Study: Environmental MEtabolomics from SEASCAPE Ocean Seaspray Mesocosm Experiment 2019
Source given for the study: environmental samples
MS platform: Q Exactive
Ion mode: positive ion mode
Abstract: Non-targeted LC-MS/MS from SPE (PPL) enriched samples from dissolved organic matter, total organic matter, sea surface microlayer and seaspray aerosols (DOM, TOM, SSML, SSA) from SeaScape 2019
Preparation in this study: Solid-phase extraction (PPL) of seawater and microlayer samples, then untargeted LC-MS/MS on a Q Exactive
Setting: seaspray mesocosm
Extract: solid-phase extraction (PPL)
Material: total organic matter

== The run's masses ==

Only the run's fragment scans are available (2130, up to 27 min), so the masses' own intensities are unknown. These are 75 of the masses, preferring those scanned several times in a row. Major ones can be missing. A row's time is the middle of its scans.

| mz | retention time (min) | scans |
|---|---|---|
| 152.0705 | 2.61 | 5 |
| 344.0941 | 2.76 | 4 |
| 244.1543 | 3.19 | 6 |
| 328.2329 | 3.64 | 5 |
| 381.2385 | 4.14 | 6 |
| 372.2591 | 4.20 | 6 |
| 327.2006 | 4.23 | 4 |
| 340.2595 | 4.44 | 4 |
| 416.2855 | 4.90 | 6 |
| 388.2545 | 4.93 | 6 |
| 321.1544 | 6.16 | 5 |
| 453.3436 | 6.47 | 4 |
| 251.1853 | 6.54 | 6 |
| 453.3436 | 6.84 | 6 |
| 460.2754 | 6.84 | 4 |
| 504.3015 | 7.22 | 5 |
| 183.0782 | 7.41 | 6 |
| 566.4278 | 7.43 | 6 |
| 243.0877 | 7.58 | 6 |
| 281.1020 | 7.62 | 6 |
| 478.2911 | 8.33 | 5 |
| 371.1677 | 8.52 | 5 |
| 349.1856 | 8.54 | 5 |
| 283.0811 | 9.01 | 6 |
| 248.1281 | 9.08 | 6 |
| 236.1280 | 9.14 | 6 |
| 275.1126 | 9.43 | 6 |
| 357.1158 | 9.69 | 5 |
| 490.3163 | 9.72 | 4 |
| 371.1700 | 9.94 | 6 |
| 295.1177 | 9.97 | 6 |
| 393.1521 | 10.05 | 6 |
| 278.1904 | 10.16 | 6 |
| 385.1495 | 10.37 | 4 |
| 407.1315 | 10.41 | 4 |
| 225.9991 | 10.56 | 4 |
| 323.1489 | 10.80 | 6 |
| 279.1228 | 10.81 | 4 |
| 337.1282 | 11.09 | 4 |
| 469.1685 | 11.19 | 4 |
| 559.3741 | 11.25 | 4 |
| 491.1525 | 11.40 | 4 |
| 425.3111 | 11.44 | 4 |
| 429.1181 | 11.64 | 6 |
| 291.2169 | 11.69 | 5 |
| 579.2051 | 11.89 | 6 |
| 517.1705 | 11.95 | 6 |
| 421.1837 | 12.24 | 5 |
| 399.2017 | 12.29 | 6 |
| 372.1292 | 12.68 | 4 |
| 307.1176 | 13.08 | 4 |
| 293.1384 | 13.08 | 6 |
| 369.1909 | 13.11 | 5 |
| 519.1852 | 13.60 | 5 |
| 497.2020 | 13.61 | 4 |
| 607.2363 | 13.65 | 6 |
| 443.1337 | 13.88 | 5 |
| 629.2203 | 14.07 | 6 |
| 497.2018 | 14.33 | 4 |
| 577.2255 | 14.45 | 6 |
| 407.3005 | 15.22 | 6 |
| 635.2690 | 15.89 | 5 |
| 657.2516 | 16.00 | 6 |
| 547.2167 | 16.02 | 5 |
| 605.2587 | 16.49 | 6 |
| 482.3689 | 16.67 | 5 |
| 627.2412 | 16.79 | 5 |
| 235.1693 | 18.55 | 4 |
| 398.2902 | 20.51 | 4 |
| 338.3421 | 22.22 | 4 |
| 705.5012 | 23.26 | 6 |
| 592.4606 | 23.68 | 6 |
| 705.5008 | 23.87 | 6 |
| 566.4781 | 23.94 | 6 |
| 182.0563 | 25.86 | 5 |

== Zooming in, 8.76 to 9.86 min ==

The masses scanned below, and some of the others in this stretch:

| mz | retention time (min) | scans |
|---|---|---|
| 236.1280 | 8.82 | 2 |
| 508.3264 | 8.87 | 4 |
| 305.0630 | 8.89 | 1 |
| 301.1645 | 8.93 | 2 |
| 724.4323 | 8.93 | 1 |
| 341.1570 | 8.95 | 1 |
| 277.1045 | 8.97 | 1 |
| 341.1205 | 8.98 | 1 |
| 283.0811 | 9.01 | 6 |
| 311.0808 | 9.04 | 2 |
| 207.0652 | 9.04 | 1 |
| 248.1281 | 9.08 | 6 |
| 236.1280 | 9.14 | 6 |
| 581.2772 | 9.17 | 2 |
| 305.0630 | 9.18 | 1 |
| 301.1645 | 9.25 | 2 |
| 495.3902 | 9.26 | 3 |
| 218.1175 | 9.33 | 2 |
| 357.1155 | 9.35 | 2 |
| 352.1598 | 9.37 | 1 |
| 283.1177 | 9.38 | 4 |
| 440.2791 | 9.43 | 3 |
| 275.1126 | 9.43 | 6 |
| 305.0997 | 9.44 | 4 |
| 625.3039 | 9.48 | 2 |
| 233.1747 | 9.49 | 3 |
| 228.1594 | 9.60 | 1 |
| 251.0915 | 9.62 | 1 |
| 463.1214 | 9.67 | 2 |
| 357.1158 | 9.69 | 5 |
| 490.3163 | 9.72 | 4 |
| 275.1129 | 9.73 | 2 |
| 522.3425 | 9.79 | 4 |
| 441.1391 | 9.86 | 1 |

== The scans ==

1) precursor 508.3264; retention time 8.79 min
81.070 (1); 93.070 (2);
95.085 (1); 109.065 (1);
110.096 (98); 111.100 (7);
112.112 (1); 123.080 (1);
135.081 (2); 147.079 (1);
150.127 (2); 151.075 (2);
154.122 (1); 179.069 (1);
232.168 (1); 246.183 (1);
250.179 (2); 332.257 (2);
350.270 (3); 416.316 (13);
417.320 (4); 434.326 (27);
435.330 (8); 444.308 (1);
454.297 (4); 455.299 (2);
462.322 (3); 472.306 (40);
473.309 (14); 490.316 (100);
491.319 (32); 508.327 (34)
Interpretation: Ion formula C28H46NO7+; adduct and structure open. Estimated probability 0.99.
Annotated peaks:
  110.096 = C7H12N+
  416.316 = C26H42NO3+ loss of C2H4O4
  434.326 = C26H44NO4+ loss of C2H2O3
  472.306 = C28H42NO5+ loss of 2 H2O
  490.316 = C28H44NO6+ loss of H2O
  508.327 = C28H46NO7+ precursor

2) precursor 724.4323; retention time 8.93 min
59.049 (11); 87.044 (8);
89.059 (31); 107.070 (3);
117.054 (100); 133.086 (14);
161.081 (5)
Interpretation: Ion C31H66NO17+, likely [M+NH4]+ of C31H62O17; structure open. Estimated probability 0.96. Class: Carboxylic acids and derivatives.
Candidates for C31H62O17 [M+NH4]+, with the chance of each:
  COC(=O)COCCOCCOCCOCCOCCOCCOCCOCCOCCOCCOCCOCCOCCOCCO, p=44%
  O=C(O)CCOCCOCCOCCOCCOCCOCCOCCOCCOCCOCCOCCOCCOCCOCCO, p=9%
  none of these, p=47%
Annotated peaks:
  59.049 = C3H7O+
  87.044 = C4H7O2+
  89.059 = C4H9O2+
  117.054 = C5H9O3+
  133.086 = C6H13O3+
  161.081 = C7H13O4+

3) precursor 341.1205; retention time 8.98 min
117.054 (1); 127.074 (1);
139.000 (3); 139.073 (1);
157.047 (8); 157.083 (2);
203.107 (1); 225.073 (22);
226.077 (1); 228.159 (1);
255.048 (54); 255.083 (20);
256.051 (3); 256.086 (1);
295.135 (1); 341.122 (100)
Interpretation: Ion C14H22NaO8+, likely [M+Na]+ of C14H22O8; structure open. Estimated probability 0.99.
Annotated peaks:
  139.000 = C4H4NaO4+
  157.047 = C5H10NaO4+ loss of C9H12O4
  157.083 = C6H14NaO3+ loss of C8H8O5
  225.073 = C9H14NaO5+ loss of C5H8O3
  255.048 = C9H12NaO7+ loss of C5H10O
  255.083 = C10H16NaO6+ loss of C4H6O2
  341.122 = C14H22NaO8+ precursor

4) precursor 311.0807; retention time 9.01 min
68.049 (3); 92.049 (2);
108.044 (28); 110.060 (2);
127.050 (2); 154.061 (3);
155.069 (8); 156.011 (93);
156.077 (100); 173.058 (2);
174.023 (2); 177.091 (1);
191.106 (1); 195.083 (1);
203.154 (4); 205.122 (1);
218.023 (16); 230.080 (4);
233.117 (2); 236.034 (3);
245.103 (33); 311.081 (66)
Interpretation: C12H14N4O4S, seen as [M+H]+. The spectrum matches Sulfadimethoxine, COc1cc(NS(=O)(=O)c2ccc(N)cc2)nc(OC)n1 (MSI level 2). Isomers are not excluded. Belongs to Benzenoids / Benzene and substituted derivatives.
Annotated peaks:
  92.049 = C6H6N+ (*c1ccc(N)cc1)
  108.044 = C6H6NO+
  110.060 = C6H8NO+
  127.050 = C5H7N2O2+ loss of C7H8N2O2S
  154.061 = C6H8N3O2+ (*Nc1cc(OC)nc(OC)n1)
  156.011 = C6H6NO2S+ (*S(=O)(=O)c1ccc(N)cc1)
  156.077 = C6H10N3O2+ (*Nc1cc(OC)nc(OC)n1)
  218.023 = C6H8N3O4S+ (*S(=O)(=O)Nc1cc(OC)nc(OC)n1)
  245.103 = C12H13N4O2+ loss of H2O2S
  311.081 = C12H15N4O4S+ precursor

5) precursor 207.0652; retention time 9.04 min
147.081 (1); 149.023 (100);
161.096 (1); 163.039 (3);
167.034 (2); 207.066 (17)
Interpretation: Ion formula C11H11O4+; adduct and structure open. Estimated probability 0.99.
Annotated peaks:
  149.023 = C8H5O3+ loss of C3H6O
  207.066 = C11H11O4+ precursor

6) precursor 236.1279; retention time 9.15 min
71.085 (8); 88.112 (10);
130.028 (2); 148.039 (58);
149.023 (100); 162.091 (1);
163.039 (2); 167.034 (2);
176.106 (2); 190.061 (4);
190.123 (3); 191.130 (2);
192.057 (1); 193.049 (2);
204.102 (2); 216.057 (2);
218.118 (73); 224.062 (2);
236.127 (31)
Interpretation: Ion C13H18NO3+, likely [M+H]+ of C13H17NO3; structure open. Estimated probability 1.00. Class: Benzene and substituted derivatives.
Candidates for C13H17NO3 [M+H]+, with the chance of each:
  2-(2-methylbutylcarbamoyl)benzoic acid, CCC(C)CNC(=O)c1ccccc1C(=O)O, p=20%
  2-(3-methylbutylcarbamoyl)benzoic acid, CC(C)CCNC(=O)c1ccccc1C(=O)O, p=5%
  none of these, p=75%
Annotated peaks:
  71.085 = C5H11+ loss of C8H7NO3
  88.112 = C5H14N+ loss of C8H4O3
  148.039 = C8H6NO2+ loss of C5H12O
  149.023 = C8H5O3+ loss of C5H13N
  218.118 = C13H16NO2+ loss of H2O
  236.127 = C13H18NO3+ precursor

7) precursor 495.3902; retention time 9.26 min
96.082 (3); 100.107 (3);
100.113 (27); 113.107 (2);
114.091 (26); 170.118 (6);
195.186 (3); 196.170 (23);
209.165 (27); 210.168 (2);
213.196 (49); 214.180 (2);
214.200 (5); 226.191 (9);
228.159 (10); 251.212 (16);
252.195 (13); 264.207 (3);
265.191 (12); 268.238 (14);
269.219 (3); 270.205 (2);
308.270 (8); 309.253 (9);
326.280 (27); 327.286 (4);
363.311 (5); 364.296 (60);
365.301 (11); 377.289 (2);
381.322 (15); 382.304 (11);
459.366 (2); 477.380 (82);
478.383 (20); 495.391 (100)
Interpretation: Ion C27H51N4O4+, likely [M+H]+ of C27H50N4O4; structure open. Estimated probability 0.87. Class: Lactams.
Annotated peaks:
  114.091 = C6H12NO+
  170.118 = C9H16NO2+
  195.186 = C12H23N2+
  196.170 = C12H22NO+
  209.165 = C12H21N2O+
  213.196 = C12H25N2O+
  226.191 = C12H24N3O+
  228.159 = C12H22NO3+
  251.212 = C15H27N2O+
  252.195 = C15H26NO2+
  264.207 = C15H26N3O+
  265.191 = C15H25N2O2+
  268.238 = C15H30N3O+
  308.270 = C18H34N3O+ loss of C9H17NO3
  309.253 = C18H33N2O2+ loss of C9H18N2O2
  326.280 = C18H36N3O2+ loss of C9H15NO2
  363.311 = C21H39N4O+ loss of C6H12O3
  364.296 = C21H38N3O2+ loss of C6H13NO2
  381.322 = C21H41N4O2+ loss of C6H10O2
  477.380 = C27H49N4O3+ loss of H2O
  495.391 = C27H51N4O4+ precursor

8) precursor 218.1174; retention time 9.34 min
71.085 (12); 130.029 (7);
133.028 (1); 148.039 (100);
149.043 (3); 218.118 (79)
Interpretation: Ion formula C13H16NO2+; adduct and structure open. Estimated probability 1.00.
Candidates, with the chance of each:
  2-pentylisoindole-1,3-dione, CCCCCN1C(=O)c2ccccc2C1=O as [M+H]+, p=17%
  2-(2,2-dimethylpropyl)isoindole-1,3-dione, CC(C)(C)CN1C(=O)c2ccccc2C1=O as [M+H]+, p=5%
  2-[(2S)-2-methylbutyl]isoindole-1,3-dione, CCC(C)CN1C(=O)c2ccccc2C1=O as [M+H]+, p=5%
  2-(3-methylbutyl)isoindole-1,3-dione, CC(C)CCN1C(=O)c2ccccc2C1=O as [M+H]+, p=5%
  2-(3-methylbutylcarbamoyl)benzoic acid, CC(C)CCNC(=O)c1ccccc1C(=O)O as [M+H-H2O]+, p=3%
  none of these, p=65%
Annotated peaks:
  71.085 = C5H11+ loss of C8H5NO2
  148.039 = C8H6NO2+ loss of C5H10
  218.118 = C13H16NO2+ precursor

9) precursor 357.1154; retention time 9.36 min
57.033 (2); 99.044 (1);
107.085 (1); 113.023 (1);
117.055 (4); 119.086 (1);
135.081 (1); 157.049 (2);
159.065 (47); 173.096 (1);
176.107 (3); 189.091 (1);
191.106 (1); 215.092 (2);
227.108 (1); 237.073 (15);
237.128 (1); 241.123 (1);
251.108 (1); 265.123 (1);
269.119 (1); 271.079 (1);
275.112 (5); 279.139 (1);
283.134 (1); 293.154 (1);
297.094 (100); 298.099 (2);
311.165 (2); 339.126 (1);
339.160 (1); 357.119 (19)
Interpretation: Ion C14H22NaO9+, likely [M+Na]+ of C14H22O9; structure open. Estimated probability 0.98.
Candidates for C14H22O9 [M+Na]+, with the chance of each:
  [2-acetyloxy-3-(2,3-diacetyloxypropoxy)propyl] acetate, CC(=O)OCC(COCC(COC(C)=O)OC(C)=O)OC(C)=O, p=43%
  CC(=O)OCC(COC(C)=O)OCC(COC(C)=O)OC(C)=O, p=13%
  CC(=O)OCC(COC(C)=O)OC(COC(C)=O)COC(C)=O, p=9%
  none of these, p=35%
Annotated peaks:
  159.065 = C7H11O4+ loss of C7H11NaO5
  237.073 = C10H14NaO5+ loss of C4H8O4
  275.112 = C12H19O7+ loss of C2H3NaO2
  297.094 = C12H18NaO7+ loss of C2H4O2
  357.119 = C14H22NaO9+ precursor

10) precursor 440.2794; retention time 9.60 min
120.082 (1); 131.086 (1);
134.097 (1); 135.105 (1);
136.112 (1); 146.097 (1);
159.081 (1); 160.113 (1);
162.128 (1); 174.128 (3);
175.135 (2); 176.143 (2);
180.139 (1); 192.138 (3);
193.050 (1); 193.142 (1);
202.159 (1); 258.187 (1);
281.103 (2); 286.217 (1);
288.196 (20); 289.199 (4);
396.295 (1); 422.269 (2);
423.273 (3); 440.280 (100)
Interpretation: Ion formula C27H38NO4+; adduct and structure open. Estimated probability 0.93.
Annotated peaks:
  131.086 = C10H11+
  136.112 = C9H14N+
  146.097 = C10H12N+
  174.128 = C12H16N+
  175.135 = C12H17N+•
  176.143 = C12H18N+
  192.138 = C12H18NO+
  193.050 = C10H9O4+
  202.159 = C14H20N+
  288.196 = C18H26NO2+ loss of C9H12O2
  422.269 = C27H36NO3+ loss of H2O
  440.280 = C27H38NO4+ precursor

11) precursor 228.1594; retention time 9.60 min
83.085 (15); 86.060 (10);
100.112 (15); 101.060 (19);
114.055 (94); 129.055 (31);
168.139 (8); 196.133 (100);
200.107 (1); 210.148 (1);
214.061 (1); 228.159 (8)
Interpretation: Ion C12H22NO3+, likely [M+H]+ of C12H21NO3; structure open. Estimated probability 0.99. Class: Fatty Acyls.
Candidates for C12H21NO3 [M+H]+, with the chance of each:
  COC(=O)CCCC(=O)NC1CCCCC1 (in silico), p=16%
  none of these, p=84%
Annotated peaks:
  83.085 = C6H11+ loss of C6H11NO3
  86.060 = C4H8NO+ loss of C8H14O2
  100.112 = C6H14N+ loss of C6H8O3
  101.060 = C5H9O2+ loss of C7H13NO
  114.055 = C5H8NO2+ loss of C7H14O
  129.055 = C6H9O3+ loss of C6H13N
  168.139 = C10H18NO+ loss of C2H4O2
  196.133 = C11H18NO2+ loss of CH4O
  228.159 = C12H22NO3+ precursor

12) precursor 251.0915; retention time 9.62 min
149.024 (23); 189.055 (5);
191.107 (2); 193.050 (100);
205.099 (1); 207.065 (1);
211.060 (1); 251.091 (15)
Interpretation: Ion formula C13H15O5+; adduct and structure open. Estimated probability 0.99. Class: Benzene and substituted derivatives.
Annotated peaks:
  149.024 = C8H5O3+ loss of C5H10O2
  189.055 = C11H9O3+ loss of C2H6O2
  193.050 = C10H9O4+ loss of C3H6O
  251.091 = C13H15O5+ precursor

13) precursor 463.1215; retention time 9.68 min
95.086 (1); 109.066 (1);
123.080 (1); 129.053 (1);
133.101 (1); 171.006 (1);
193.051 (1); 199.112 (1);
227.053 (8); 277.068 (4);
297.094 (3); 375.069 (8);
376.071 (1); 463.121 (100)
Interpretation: Ion C20H24NaO11+, likely [M+Na]+ of C20H24O11; structure open. Estimated probability 0.93.
Annotated peaks:
  95.086 = C7H11+
  109.066 = C7H9O+
  123.080 = C8H11O+
  129.053 = C4H10NaO3+
  133.101 = C10H13+
  199.112 = C14H15O+
  227.053 = C8H12NaO6+
  277.068 = C12H14NaO6+ loss of C8H10O5
  297.094 = C12H18NaO7+ loss of C8H6O4
  375.069 = C16H16NaO9+ loss of C4H8O2
  463.121 = C20H24NaO11+ precursor

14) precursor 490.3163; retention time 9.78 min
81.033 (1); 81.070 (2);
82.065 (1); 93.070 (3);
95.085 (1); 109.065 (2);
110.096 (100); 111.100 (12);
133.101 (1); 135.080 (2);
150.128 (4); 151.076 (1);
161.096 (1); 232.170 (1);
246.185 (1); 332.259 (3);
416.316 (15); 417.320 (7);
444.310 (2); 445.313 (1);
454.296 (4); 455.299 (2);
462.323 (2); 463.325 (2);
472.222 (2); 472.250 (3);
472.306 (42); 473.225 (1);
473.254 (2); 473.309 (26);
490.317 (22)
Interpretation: Best ion formula, uncertain: C28H44NO6+. Estimated probability 0.62.
Annotated peaks:
  110.096 = C7H12N+
  416.316 = C26H42NO3+ loss of C2H2O3
  472.306 = C28H42NO5+ loss of H2O
  490.317 = C28H44NO6+ precursor

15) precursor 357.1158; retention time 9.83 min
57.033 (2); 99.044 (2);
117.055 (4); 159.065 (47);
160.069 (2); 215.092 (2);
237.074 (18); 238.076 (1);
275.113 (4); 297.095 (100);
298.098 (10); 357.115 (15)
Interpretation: Ion C14H22NaO9+, likely [M+Na]+ of C14H22O9; structure open. Estimated probability 0.99.
Candidates for C14H22O9 [M+Na]+, with the chance of each:
  [2-acetyloxy-3-(2,3-diacetyloxypropoxy)propyl] acetate, CC(=O)OCC(COCC(COC(C)=O)OC(C)=O)OC(C)=O, p=43%
  CC(=O)OCC(COC(C)=O)OCC(COC(C)=O)OC(C)=O, p=13%
  CC(=O)OCC(COC(C)=O)OC(COC(C)=O)COC(C)=O, p=9%
  none of these, p=35%
Annotated peaks:
  117.055 = C5H9O3+
  159.065 = C7H11O4+ loss of C7H11NaO5
  237.074 = C10H14NaO5+ loss of C4H8O4
  275.113 = C12H19O7+ loss of C2H3NaO2
  297.095 = C12H18NaO7+ loss of C2H4O2
  357.115 = C14H22NaO9+ precursor

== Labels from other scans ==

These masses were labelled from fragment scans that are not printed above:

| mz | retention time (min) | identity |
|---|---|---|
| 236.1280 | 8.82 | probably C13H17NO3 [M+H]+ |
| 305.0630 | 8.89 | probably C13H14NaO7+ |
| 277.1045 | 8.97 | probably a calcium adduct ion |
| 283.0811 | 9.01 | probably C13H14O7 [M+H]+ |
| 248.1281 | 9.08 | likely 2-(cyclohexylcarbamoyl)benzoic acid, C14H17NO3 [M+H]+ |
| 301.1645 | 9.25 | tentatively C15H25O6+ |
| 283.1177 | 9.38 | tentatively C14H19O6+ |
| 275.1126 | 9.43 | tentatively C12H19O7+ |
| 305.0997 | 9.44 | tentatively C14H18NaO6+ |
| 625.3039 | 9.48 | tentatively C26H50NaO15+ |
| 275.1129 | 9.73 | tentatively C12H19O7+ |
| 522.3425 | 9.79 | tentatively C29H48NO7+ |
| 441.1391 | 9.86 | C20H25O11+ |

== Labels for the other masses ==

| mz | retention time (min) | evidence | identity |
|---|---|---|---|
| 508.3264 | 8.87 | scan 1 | C28H46NO7+ |
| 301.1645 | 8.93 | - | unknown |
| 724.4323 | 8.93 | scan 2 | probably C31H62O17 [M+NH4]+, in a PEG-type series, so probably a contaminant |
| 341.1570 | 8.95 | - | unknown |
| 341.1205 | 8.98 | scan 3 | probably C14H22O8 [M+Na]+ |
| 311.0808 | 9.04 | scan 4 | putatively Sulfadimethoxine, C12H14N4O4S [M+H]+, often an added standard |
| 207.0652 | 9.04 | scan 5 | C11H11O4+ |
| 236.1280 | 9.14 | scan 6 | probably C13H17NO3 [M+H]+ |
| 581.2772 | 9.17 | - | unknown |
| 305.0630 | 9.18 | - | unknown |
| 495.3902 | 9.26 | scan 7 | probably C27H50N4O4 [M+H]+ |
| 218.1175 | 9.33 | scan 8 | C13H16NO2+ |
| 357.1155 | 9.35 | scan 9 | probably C14H22O9 [M+Na]+ |
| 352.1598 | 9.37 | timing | probably [M+NH4]+ of the molecule that gives 357.1155 (C14H22O9) |
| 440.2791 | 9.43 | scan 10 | C27H38NO4+ |
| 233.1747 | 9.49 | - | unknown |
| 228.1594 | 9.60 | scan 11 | probably C12H21NO3 [M+H]+ |
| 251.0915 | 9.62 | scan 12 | C13H15O5+ |
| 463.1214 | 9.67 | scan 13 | probably C20H24O11 [M+Na]+ |
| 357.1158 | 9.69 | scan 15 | probably C14H22O9 [M+Na]+ |
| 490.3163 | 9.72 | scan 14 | tentatively C28H44NO6+ |

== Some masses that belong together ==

- At 9.35 min, 2 masses probably come from one molecule, C14H22O9: 357.1155 [M+Na]+ and 352.1598 [M+NH4]+.